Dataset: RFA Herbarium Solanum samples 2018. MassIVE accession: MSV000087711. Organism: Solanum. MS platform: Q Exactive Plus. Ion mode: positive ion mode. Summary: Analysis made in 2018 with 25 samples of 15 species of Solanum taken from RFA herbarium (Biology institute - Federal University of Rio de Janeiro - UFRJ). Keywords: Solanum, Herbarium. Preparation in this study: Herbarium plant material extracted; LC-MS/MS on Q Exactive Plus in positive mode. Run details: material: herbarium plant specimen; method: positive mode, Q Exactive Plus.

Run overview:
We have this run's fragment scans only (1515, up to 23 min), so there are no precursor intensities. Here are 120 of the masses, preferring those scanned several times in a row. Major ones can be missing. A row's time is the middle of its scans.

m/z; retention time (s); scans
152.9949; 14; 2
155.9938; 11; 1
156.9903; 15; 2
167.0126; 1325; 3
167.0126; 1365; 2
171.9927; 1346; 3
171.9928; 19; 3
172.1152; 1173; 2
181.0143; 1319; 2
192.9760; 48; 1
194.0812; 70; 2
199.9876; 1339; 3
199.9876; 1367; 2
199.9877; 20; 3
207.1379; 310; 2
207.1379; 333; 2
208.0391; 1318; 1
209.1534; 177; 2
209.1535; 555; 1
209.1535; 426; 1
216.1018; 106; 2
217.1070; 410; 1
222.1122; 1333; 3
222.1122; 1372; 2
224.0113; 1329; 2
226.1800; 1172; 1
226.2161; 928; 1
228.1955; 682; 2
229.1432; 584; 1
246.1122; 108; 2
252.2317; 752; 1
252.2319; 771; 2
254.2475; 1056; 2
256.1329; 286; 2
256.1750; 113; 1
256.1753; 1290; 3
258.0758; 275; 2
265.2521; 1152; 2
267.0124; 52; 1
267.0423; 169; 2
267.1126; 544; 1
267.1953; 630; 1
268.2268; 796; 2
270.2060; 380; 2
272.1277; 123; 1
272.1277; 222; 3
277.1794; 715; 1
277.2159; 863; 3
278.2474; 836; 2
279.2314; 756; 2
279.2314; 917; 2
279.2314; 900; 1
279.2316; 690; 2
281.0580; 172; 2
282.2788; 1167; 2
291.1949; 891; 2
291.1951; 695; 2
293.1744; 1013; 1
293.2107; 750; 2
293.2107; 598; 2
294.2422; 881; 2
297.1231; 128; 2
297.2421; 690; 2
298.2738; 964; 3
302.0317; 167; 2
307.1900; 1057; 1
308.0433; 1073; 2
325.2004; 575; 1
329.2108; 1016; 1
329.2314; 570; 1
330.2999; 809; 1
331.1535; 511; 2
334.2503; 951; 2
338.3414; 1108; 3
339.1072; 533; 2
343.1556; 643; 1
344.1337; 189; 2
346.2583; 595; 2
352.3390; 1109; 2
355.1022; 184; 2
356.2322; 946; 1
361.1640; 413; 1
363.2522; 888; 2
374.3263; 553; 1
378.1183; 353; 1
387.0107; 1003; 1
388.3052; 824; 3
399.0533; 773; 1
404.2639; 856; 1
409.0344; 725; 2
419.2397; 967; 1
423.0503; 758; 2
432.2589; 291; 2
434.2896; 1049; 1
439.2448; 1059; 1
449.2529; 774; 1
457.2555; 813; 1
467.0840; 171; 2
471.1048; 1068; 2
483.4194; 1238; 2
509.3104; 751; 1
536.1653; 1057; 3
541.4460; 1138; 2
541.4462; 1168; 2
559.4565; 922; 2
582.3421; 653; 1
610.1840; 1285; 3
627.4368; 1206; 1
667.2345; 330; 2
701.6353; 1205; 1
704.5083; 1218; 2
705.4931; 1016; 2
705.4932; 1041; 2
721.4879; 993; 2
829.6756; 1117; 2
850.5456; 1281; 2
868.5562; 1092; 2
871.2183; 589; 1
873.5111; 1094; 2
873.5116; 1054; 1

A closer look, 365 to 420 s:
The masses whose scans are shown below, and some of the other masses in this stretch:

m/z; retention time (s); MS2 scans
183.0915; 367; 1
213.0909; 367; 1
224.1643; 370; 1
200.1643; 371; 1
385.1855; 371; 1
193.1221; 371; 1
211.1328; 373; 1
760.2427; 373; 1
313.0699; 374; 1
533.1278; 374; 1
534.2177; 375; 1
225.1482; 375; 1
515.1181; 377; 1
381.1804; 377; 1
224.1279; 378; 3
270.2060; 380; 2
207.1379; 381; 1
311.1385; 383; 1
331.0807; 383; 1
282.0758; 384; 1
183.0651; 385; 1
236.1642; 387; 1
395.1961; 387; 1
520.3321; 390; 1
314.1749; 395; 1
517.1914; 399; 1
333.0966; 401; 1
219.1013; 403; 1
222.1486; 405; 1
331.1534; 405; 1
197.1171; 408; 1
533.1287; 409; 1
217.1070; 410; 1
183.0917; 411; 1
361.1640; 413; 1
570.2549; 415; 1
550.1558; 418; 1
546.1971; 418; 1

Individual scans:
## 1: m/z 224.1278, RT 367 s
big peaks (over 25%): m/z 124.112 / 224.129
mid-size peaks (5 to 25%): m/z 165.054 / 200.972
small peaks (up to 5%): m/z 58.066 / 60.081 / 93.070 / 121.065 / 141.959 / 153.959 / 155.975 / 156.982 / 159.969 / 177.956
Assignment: Ion formula C12H18NO3+; adduct and structure open.
Peak formulas, by exact mass: m/z 58.066 C3H8N+; m/z 124.112 C8H14N+; m/z 165.054 C9H9O3+; m/z 224.129 C12H18NO3+ precursor

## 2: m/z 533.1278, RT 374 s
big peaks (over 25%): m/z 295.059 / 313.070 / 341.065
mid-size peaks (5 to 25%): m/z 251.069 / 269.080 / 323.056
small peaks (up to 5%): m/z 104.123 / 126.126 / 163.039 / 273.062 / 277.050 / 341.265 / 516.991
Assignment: Likely formula C25H24O13 ([M+H]+, ion C25H25O13+).
Peak formulas, by exact mass: m/z 269.080 C16H13O4+; m/z 295.059 C17H11O5+; m/z 313.070 C17H13O6+; m/z 323.056 C18H11O6+; m/z 341.065 C18H13O7+

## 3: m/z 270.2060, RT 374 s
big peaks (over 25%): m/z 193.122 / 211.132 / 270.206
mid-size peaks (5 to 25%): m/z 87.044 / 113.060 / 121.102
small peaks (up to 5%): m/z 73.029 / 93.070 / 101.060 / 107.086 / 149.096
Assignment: Likely formula C15H28NO3 ([M]+, ion C15H28NO3+).
Peak formulas, by exact mass: m/z 73.029 C3H5O2+; m/z 87.044 C4H7O2+; m/z 93.070 C7H9+; m/z 101.060 C5H9O2+; m/z 113.060 C6H9O2+; m/z 121.102 C9H13+; m/z 193.122 C12H17O2+; m/z 211.132 C12H19O3+; m/z 270.206 C15H28NO3+ precursor

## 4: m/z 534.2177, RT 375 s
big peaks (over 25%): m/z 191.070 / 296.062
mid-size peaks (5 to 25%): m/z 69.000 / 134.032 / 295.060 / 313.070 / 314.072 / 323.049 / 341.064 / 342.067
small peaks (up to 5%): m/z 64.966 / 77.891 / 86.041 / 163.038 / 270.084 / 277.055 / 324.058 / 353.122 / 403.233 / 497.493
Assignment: Best ion formula, uncertain: C23H36NO13+.
Peak formulas, by exact mass: m/z 191.070 C11H11O3+; m/z 277.055 C10H13O9+; m/z 314.072 C9H16NO11+; m/z 342.067 C10H16NO12+; m/z 403.233 C20H35O8+

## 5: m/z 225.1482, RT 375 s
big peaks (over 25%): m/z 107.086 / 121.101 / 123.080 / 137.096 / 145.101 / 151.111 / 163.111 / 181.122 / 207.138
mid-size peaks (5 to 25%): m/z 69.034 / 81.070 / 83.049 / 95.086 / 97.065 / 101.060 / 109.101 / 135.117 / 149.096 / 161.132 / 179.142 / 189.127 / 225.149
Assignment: Likely formula C13H20O3 ([M+H]+, ion C13H21O3+).
Peak formulas, by exact mass: m/z 69.034 C4H5O+; m/z 81.070 C6H9+; m/z 83.049 C5H7O+; m/z 95.086 C7H11+; m/z 97.065 C6H9O+; m/z 101.060 C5H9O2+; m/z 107.086 C8H11+; m/z 109.101 C8H13+; m/z 121.101 C9H13+; m/z 123.080 C8H11O+; m/z 135.117 C10H15+; m/z 137.096 C9H13O+; m/z 145.101 C11H13+; m/z 149.096 C10H13O+; m/z 151.111 C10H15O+; m/z 161.132 C12H17+; m/z 163.111 C11H15O+; m/z 179.142 C12H19O+; m/z 181.122 C11H17O2+; m/z 189.127 C13H17O+; m/z 207.138 C13H19O2+; m/z 225.149 C13H21O3+ precursor

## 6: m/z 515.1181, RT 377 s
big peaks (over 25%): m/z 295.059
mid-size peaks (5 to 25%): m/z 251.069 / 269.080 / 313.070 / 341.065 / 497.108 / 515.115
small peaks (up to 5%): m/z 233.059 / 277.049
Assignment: Ion formula C25H23O12+; adduct and structure open.
Peak formulas, by exact mass: m/z 251.069 C16H11O3+; m/z 269.080 C16H13O4+; m/z 295.059 C17H11O5+; m/z 313.070 C17H13O6+; m/z 341.065 C18H13O7+; m/z 497.108 C25H21O11+; m/z 515.115 C25H23O12+ precursor
Possible structures for C25H22O12 [M+H]+ (probability): O=C(O)C1=CC(O)C(O)C(OC(=O)C2=Cc3cc(O)c(O)cc3C(c3ccc(O)c(O)c3)C2C(=O)O)C1 (0.23); O=C(O)C=Cc1ccc(O)c2c1C(C(=O)OC1CC(C(=O)O)=CC(O)C1O)C(c1ccc(O)c(O)c1)O2 (0.05); something else (0.72)

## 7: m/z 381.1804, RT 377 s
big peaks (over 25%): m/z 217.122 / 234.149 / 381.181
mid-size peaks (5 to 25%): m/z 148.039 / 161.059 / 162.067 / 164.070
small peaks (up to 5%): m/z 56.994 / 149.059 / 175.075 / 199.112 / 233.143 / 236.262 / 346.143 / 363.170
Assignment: Ion formula C22H25N2O4+; adduct and structure open.
Peak formulas, by exact mass: m/z 148.039 C8H6NO2+; m/z 149.059 C9H9O2+; m/z 161.059 C10H9O2+; m/z 162.067 C10H10O2+•; m/z 164.070 C9H10NO2+; m/z 175.075 C11H11O2+; m/z 199.112 C14H15O+; m/z 217.122 C14H17O2+; m/z 234.149 C14H20NO2+; m/z 346.143 C22H20NO3+; m/z 363.170 C22H23N2O3+; m/z 381.181 C22H25N2O4+ precursor

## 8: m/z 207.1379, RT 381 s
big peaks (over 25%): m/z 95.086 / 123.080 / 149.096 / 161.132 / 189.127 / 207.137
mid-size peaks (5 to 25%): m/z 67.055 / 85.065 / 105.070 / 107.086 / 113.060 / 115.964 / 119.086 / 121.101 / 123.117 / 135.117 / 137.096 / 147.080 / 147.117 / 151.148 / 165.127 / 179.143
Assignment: Ion formula C13H19O2+; adduct and structure open. Possibly formed in the source.
Peak formulas, by exact mass: m/z 67.055 C5H7+; m/z 85.065 C5H9O+; m/z 95.086 C7H11+; m/z 105.070 C8H9+; m/z 107.086 C8H11+; m/z 113.060 C6H9O2+; m/z 119.086 C9H11+; m/z 121.101 C9H13+; m/z 123.080 C8H11O+; m/z 123.117 C9H15+; m/z 135.117 C10H15+; m/z 137.096 C9H13O+; m/z 147.080 C10H11O+; m/z 147.117 C11H15+; m/z 149.096 C10H13O+; m/z 151.148 C11H19+; m/z 161.132 C12H17+; m/z 165.127 C11H17O+; m/z 179.143 C12H19O+; m/z 189.127 C13H17O+; m/z 207.137 C13H19O2+ precursor

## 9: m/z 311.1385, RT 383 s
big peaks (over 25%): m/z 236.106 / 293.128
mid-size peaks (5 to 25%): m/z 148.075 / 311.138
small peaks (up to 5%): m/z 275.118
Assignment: Likely formula C18H18N2O3 ([M+H]+, ion C18H19N2O3+).
Peak formulas, by exact mass: m/z 148.075 C9H10NO+; m/z 236.106 C16H14NO+; m/z 293.128 C18H17N2O2+; m/z 311.138 C18H19N2O3+ precursor
Possible structures for C18H18N2O3 [M+H]+ (probability): O=C(NCCc1c[nH]c2ccc(O)cc12)C(O)c1ccccc1 (in silico) (0.18); 1-benzyl-3-hydroxy-3-[(2E)-2-hydroxyiminopropyl]indol-2-one, CC(CC1(O)C(=O)N(Cc2ccccc2)c2ccccc21)=NO (0.04); something else (0.78)

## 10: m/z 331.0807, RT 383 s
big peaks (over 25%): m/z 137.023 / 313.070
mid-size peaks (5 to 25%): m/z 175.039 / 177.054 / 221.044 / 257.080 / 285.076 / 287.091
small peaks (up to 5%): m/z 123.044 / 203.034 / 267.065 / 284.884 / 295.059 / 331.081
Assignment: Ion formula C17H15O7+; adduct and structure open.
Peak formulas, by exact mass: m/z 137.023 C7H5O3+; m/z 175.039 C10H7O3+; m/z 177.054 C10H9O3+; m/z 221.044 C11H9O5+; m/z 257.080 C15H13O4+; m/z 285.076 C16H13O5+; m/z 287.091 C16H15O5+; m/z 313.070 C17H13O6+; m/z 331.081 C17H15O7+ precursor

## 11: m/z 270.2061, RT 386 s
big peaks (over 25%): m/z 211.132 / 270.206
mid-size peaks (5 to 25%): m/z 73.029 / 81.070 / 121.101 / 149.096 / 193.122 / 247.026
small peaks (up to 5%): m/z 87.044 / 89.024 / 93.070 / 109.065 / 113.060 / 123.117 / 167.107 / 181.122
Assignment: Likely formula C15H28NO3 ([M]+, ion C15H28NO3+).
Peak formulas, by exact mass: m/z 73.029 C3H5O2+; m/z 81.070 C6H9+; m/z 121.101 C9H13+; m/z 167.107 C10H15O2+; m/z 181.122 C11H17O2+; m/z 193.122 C12H17O2+; m/z 211.132 C12H19O3+; m/z 270.206 C15H28NO3+ precursor

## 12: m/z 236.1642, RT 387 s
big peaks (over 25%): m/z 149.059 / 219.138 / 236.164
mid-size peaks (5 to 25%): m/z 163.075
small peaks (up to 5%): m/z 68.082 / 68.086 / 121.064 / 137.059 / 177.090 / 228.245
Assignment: Ion formula C14H22NO2+; adduct and structure open.
Peak formulas, by exact mass: m/z 137.059 C8H9O2+; m/z 149.059 C9H9O2+; m/z 163.075 C10H11O2+; m/z 177.090 C11H13O2+; m/z 219.138 C14H19O2+; m/z 236.164 C14H22NO2+ precursor

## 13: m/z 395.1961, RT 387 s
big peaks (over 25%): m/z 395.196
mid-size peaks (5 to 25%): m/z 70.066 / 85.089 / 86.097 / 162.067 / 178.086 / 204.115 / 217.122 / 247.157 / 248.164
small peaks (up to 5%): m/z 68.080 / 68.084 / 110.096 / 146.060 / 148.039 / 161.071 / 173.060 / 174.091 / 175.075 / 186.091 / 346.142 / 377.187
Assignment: Best ion formula, uncertain: C23H27N2O4+.
Peak formulas, by exact mass: m/z 70.066 C4H8N+; m/z 86.097 C5H12N+; m/z 110.096 C7H12N+; m/z 146.060 C9H8NO+; m/z 148.039 C8H6NO2+; m/z 161.071 C9H9N2O+; m/z 162.067 C10H10O2+•; m/z 173.060 C11H9O2+; m/z 174.091 C11H12NO+; m/z 175.075 C11H11O2+; m/z 178.086 C10H12NO2+; m/z 186.091 C12H12NO+; m/z 204.115 C13H16O2+•; m/z 217.122 C14H17O2+; m/z 247.157 C15H21NO2+•; m/z 248.164 C15H22NO2+; m/z 377.187 C23H25N2O3+; m/z 395.196 C23H27N2O4+ precursor

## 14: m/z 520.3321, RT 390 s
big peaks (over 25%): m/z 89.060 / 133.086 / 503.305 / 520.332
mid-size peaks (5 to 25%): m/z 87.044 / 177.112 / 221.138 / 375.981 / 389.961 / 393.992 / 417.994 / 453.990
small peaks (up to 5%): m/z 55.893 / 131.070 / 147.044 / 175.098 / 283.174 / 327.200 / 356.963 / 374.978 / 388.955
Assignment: Formula C22H46O12, ion [M+NH4]+. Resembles undecaethylene glycol (O(CCOCCOCCOCCO)CCOCCOCCOCCOCCOCCOCCO) but not peak for peak; possibly an isomer. Belongs to Organic oxygen compounds / Organooxygen compounds.
Peak formulas, by exact mass: m/z 87.044 C4H7O2+; m/z 89.060 C4H9O2+; m/z 131.070 C6H11O3+; m/z 133.086 C6H13O3+; m/z 177.112 C8H17O4+; m/z 221.138 C10H21O5+; m/z 503.305 C22H47O12+; m/z 520.332 C22H50NO12+ precursor

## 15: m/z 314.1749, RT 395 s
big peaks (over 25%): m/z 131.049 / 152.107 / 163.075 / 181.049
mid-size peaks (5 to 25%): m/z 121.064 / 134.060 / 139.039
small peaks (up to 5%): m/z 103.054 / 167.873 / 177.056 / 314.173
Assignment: Ion formula C19H24NO3+; adduct and structure open.
Peak formulas, by exact mass: m/z 121.064 C8H9O+; m/z 131.049 C9H7O+; m/z 134.060 C8H8NO+; m/z 139.039 C7H7O3+; m/z 152.107 C9H14NO+; m/z 163.075 C10H11O2+; m/z 314.173 C19H24NO3+ precursor

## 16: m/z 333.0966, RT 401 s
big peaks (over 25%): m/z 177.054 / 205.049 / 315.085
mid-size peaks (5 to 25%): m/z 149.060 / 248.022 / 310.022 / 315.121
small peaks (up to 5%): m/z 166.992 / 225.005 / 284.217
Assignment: Likely formula C17H16O7 ([M+H]+, ion C17H17O7+).
Peak formulas, by exact mass: m/z 149.060 C9H9O2+; m/z 177.054 C10H9O3+; m/z 205.049 C11H9O4+; m/z 315.085 C17H15O6+

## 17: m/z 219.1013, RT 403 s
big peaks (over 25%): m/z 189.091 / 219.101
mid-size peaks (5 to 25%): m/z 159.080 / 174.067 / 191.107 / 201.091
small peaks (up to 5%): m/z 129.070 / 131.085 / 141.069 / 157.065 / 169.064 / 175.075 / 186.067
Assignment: Ion formula C13H15O3+; adduct and structure open.
Peak formulas, by exact mass: m/z 131.085 C10H11+; m/z 141.069 C11H9+; m/z 157.065 C11H9O+; m/z 159.080 C11H11O+; m/z 169.064 C12H9O+; m/z 174.067 C11H10O2+•; m/z 175.075 C11H11O2+; m/z 189.091 C12H13O2+; m/z 191.107 C12H15O2+; m/z 201.091 C13H13O2+; m/z 219.101 C13H15O3+ precursor

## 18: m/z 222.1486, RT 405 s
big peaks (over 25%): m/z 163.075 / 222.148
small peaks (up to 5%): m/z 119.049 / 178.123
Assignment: Ion formula C13H20NO2+; adduct and structure open.
Peak formulas, by exact mass: m/z 163.075 C10H11O2+; m/z 222.148 C13H20NO2+ precursor

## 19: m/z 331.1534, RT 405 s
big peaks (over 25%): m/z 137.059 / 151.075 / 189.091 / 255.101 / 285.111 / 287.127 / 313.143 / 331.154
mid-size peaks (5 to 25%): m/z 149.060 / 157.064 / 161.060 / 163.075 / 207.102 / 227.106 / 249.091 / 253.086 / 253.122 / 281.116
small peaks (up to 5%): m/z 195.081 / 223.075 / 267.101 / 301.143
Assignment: Ion formula C19H23O5+; adduct and structure open.
Peak formulas, by exact mass: m/z 137.059 C8H9O2+; m/z 149.060 C9H9O2+; m/z 151.075 C9H11O2+; m/z 157.064 C11H9O+; m/z 161.060 C10H9O2+; m/z 163.075 C10H11O2+; m/z 189.091 C12H13O2+; m/z 207.102 C12H15O3+; m/z 227.106 C15H15O2+; m/z 249.091 C17H13O2+; m/z 253.086 C16H13O3+; m/z 253.122 C17H17O2+; m/z 255.101 C16H15O3+; m/z 281.116 C18H17O3+; m/z 285.111 C17H17O4+; m/z 287.127 C17H19O4+; m/z 301.143 C18H21O4+; m/z 313.143 C19H21O4+; m/z 331.154 C19H23O5+ precursor

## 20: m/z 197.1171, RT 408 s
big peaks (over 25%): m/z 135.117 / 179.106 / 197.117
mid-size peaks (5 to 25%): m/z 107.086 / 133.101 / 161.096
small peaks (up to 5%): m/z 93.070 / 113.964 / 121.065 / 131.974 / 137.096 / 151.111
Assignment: Level 2: Loliolide | C11H16O3 | [M+H]+ | CC1(C)CC(O)CC2(C)OC(=O)C=C12. Class: Organoheterocyclic compounds > Benzofurans.
Peak formulas, by exact mass: m/z 93.070 C7H9+; m/z 107.086 C8H11+; m/z 121.065 C8H9O+; m/z 133.101 C10H13+; m/z 135.117 C10H15+; m/z 137.096 C9H13O+; m/z 151.111 C10H15O+; m/z 161.096 C11H13O+; m/z 179.106 C11H15O2+; m/z 197.117 C11H17O3+ precursor

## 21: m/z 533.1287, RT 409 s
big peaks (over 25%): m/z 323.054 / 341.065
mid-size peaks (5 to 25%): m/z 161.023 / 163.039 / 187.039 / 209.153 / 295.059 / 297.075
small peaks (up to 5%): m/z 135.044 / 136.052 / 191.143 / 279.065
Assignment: Likely formula C25H24O13 ([M+H]+, ion C25H25O13+).
Peak formulas, by exact mass: m/z 161.023 C9H5O3+; m/z 163.039 C9H7O3+; m/z 187.039 C11H7O3+; m/z 295.059 C17H11O5+; m/z 297.075 C17H13O5+; m/z 323.054 C18H11O6+; m/z 341.065 C18H13O7+
Possible structures for C25H24O13 [M+H]+ (probability): O=C(C=Cc1ccc2c(c1)OC(C(=O)O)C(c1ccc(O)c(O)c1)O2)OC1CC(O)(C(=O)O)CC(O)C1O (in silico) (0.16); something else (0.84)

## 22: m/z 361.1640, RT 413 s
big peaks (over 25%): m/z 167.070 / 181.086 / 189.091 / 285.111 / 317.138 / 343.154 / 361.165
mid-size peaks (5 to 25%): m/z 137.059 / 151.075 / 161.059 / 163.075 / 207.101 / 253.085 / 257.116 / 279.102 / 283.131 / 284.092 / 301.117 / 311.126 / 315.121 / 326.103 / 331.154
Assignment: Ion formula C20H25O6+; adduct and structure open.
Peak formulas, by exact mass: m/z 137.059 C8H9O2+; m/z 151.075 C9H11O2+; m/z 161.059 C10H9O2+; m/z 163.075 C10H11O2+; m/z 167.070 C9H11O3+; m/z 181.086 C10H13O3+; m/z 189.091 C12H13O2+; m/z 207.101 C12H15O3+; m/z 257.116 C16H17O3+; m/z 279.102 C18H15O3+; m/z 317.138 C18H21O5+; m/z 331.154 C19H23O5+; m/z 343.154 C20H23O5+; m/z 361.165 C20H25O6+ precursor

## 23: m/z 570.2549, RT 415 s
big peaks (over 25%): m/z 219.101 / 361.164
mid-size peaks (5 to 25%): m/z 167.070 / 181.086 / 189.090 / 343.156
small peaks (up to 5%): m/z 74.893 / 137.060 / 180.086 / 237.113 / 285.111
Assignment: Likely formula C27H36O12 ([M+NH4]+, ion C27H40NO12+).
Peak formulas, by exact mass: m/z 167.070 C9H11O3+; m/z 180.086 C6H14NO5+; m/z 181.086 C10H13O3+; m/z 189.090 C12H13O2+; m/z 219.101 C13H15O3+; m/z 361.164 C20H25O6+

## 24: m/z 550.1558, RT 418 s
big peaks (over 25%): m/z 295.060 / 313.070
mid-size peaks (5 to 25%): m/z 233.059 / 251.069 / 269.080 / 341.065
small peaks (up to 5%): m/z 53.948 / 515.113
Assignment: Candidate ion formulas, none certain: C25H28NO13+, score 0.44.

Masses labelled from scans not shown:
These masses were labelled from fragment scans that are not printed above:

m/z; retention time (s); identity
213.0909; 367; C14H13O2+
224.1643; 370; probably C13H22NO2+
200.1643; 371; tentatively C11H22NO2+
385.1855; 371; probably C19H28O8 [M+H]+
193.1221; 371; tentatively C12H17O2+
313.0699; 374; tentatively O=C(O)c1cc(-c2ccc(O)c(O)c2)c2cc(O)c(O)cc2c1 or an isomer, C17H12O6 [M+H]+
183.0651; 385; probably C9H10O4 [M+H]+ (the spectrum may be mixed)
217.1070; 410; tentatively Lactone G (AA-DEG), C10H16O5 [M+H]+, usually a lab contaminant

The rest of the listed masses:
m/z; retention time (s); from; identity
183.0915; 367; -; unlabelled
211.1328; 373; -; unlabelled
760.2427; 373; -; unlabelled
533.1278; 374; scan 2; probably C25H24O13 [M+H]+
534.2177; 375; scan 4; tentatively C23H36NO13+
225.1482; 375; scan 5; probably C13H20O3 [M+H]+
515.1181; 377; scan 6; C25H23O12+
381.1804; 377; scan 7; C22H25N2O4+
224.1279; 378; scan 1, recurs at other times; C12H18NO3+ (perhaps background, or a peak's tail)
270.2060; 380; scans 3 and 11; probably C15H28NO3 [M]+
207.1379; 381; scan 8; C13H19O2+
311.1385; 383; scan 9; probably C18H18N2O3 [M+H]+
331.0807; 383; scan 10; C17H15O7+
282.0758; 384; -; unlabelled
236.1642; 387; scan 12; C14H22NO2+
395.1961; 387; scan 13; tentatively C23H27N2O4+
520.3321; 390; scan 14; tentatively undecaethylene glycol or an isomer, C22H46O12 [M+NH4]+, usually a lab contaminant
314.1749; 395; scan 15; C19H24NO3+
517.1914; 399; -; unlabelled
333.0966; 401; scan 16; probably C17H16O7 [M+H]+
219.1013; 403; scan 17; C13H15O3+
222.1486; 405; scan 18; C13H20NO2+
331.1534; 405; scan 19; C19H23O5+
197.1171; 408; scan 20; putatively Loliolide, C11H16O3 [M+H]+
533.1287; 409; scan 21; probably C25H24O13 [M+H]+
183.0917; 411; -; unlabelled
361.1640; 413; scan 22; C20H25O6+
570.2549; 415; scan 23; probably C27H36O12 [M+NH4]+
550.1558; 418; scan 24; unlabelled
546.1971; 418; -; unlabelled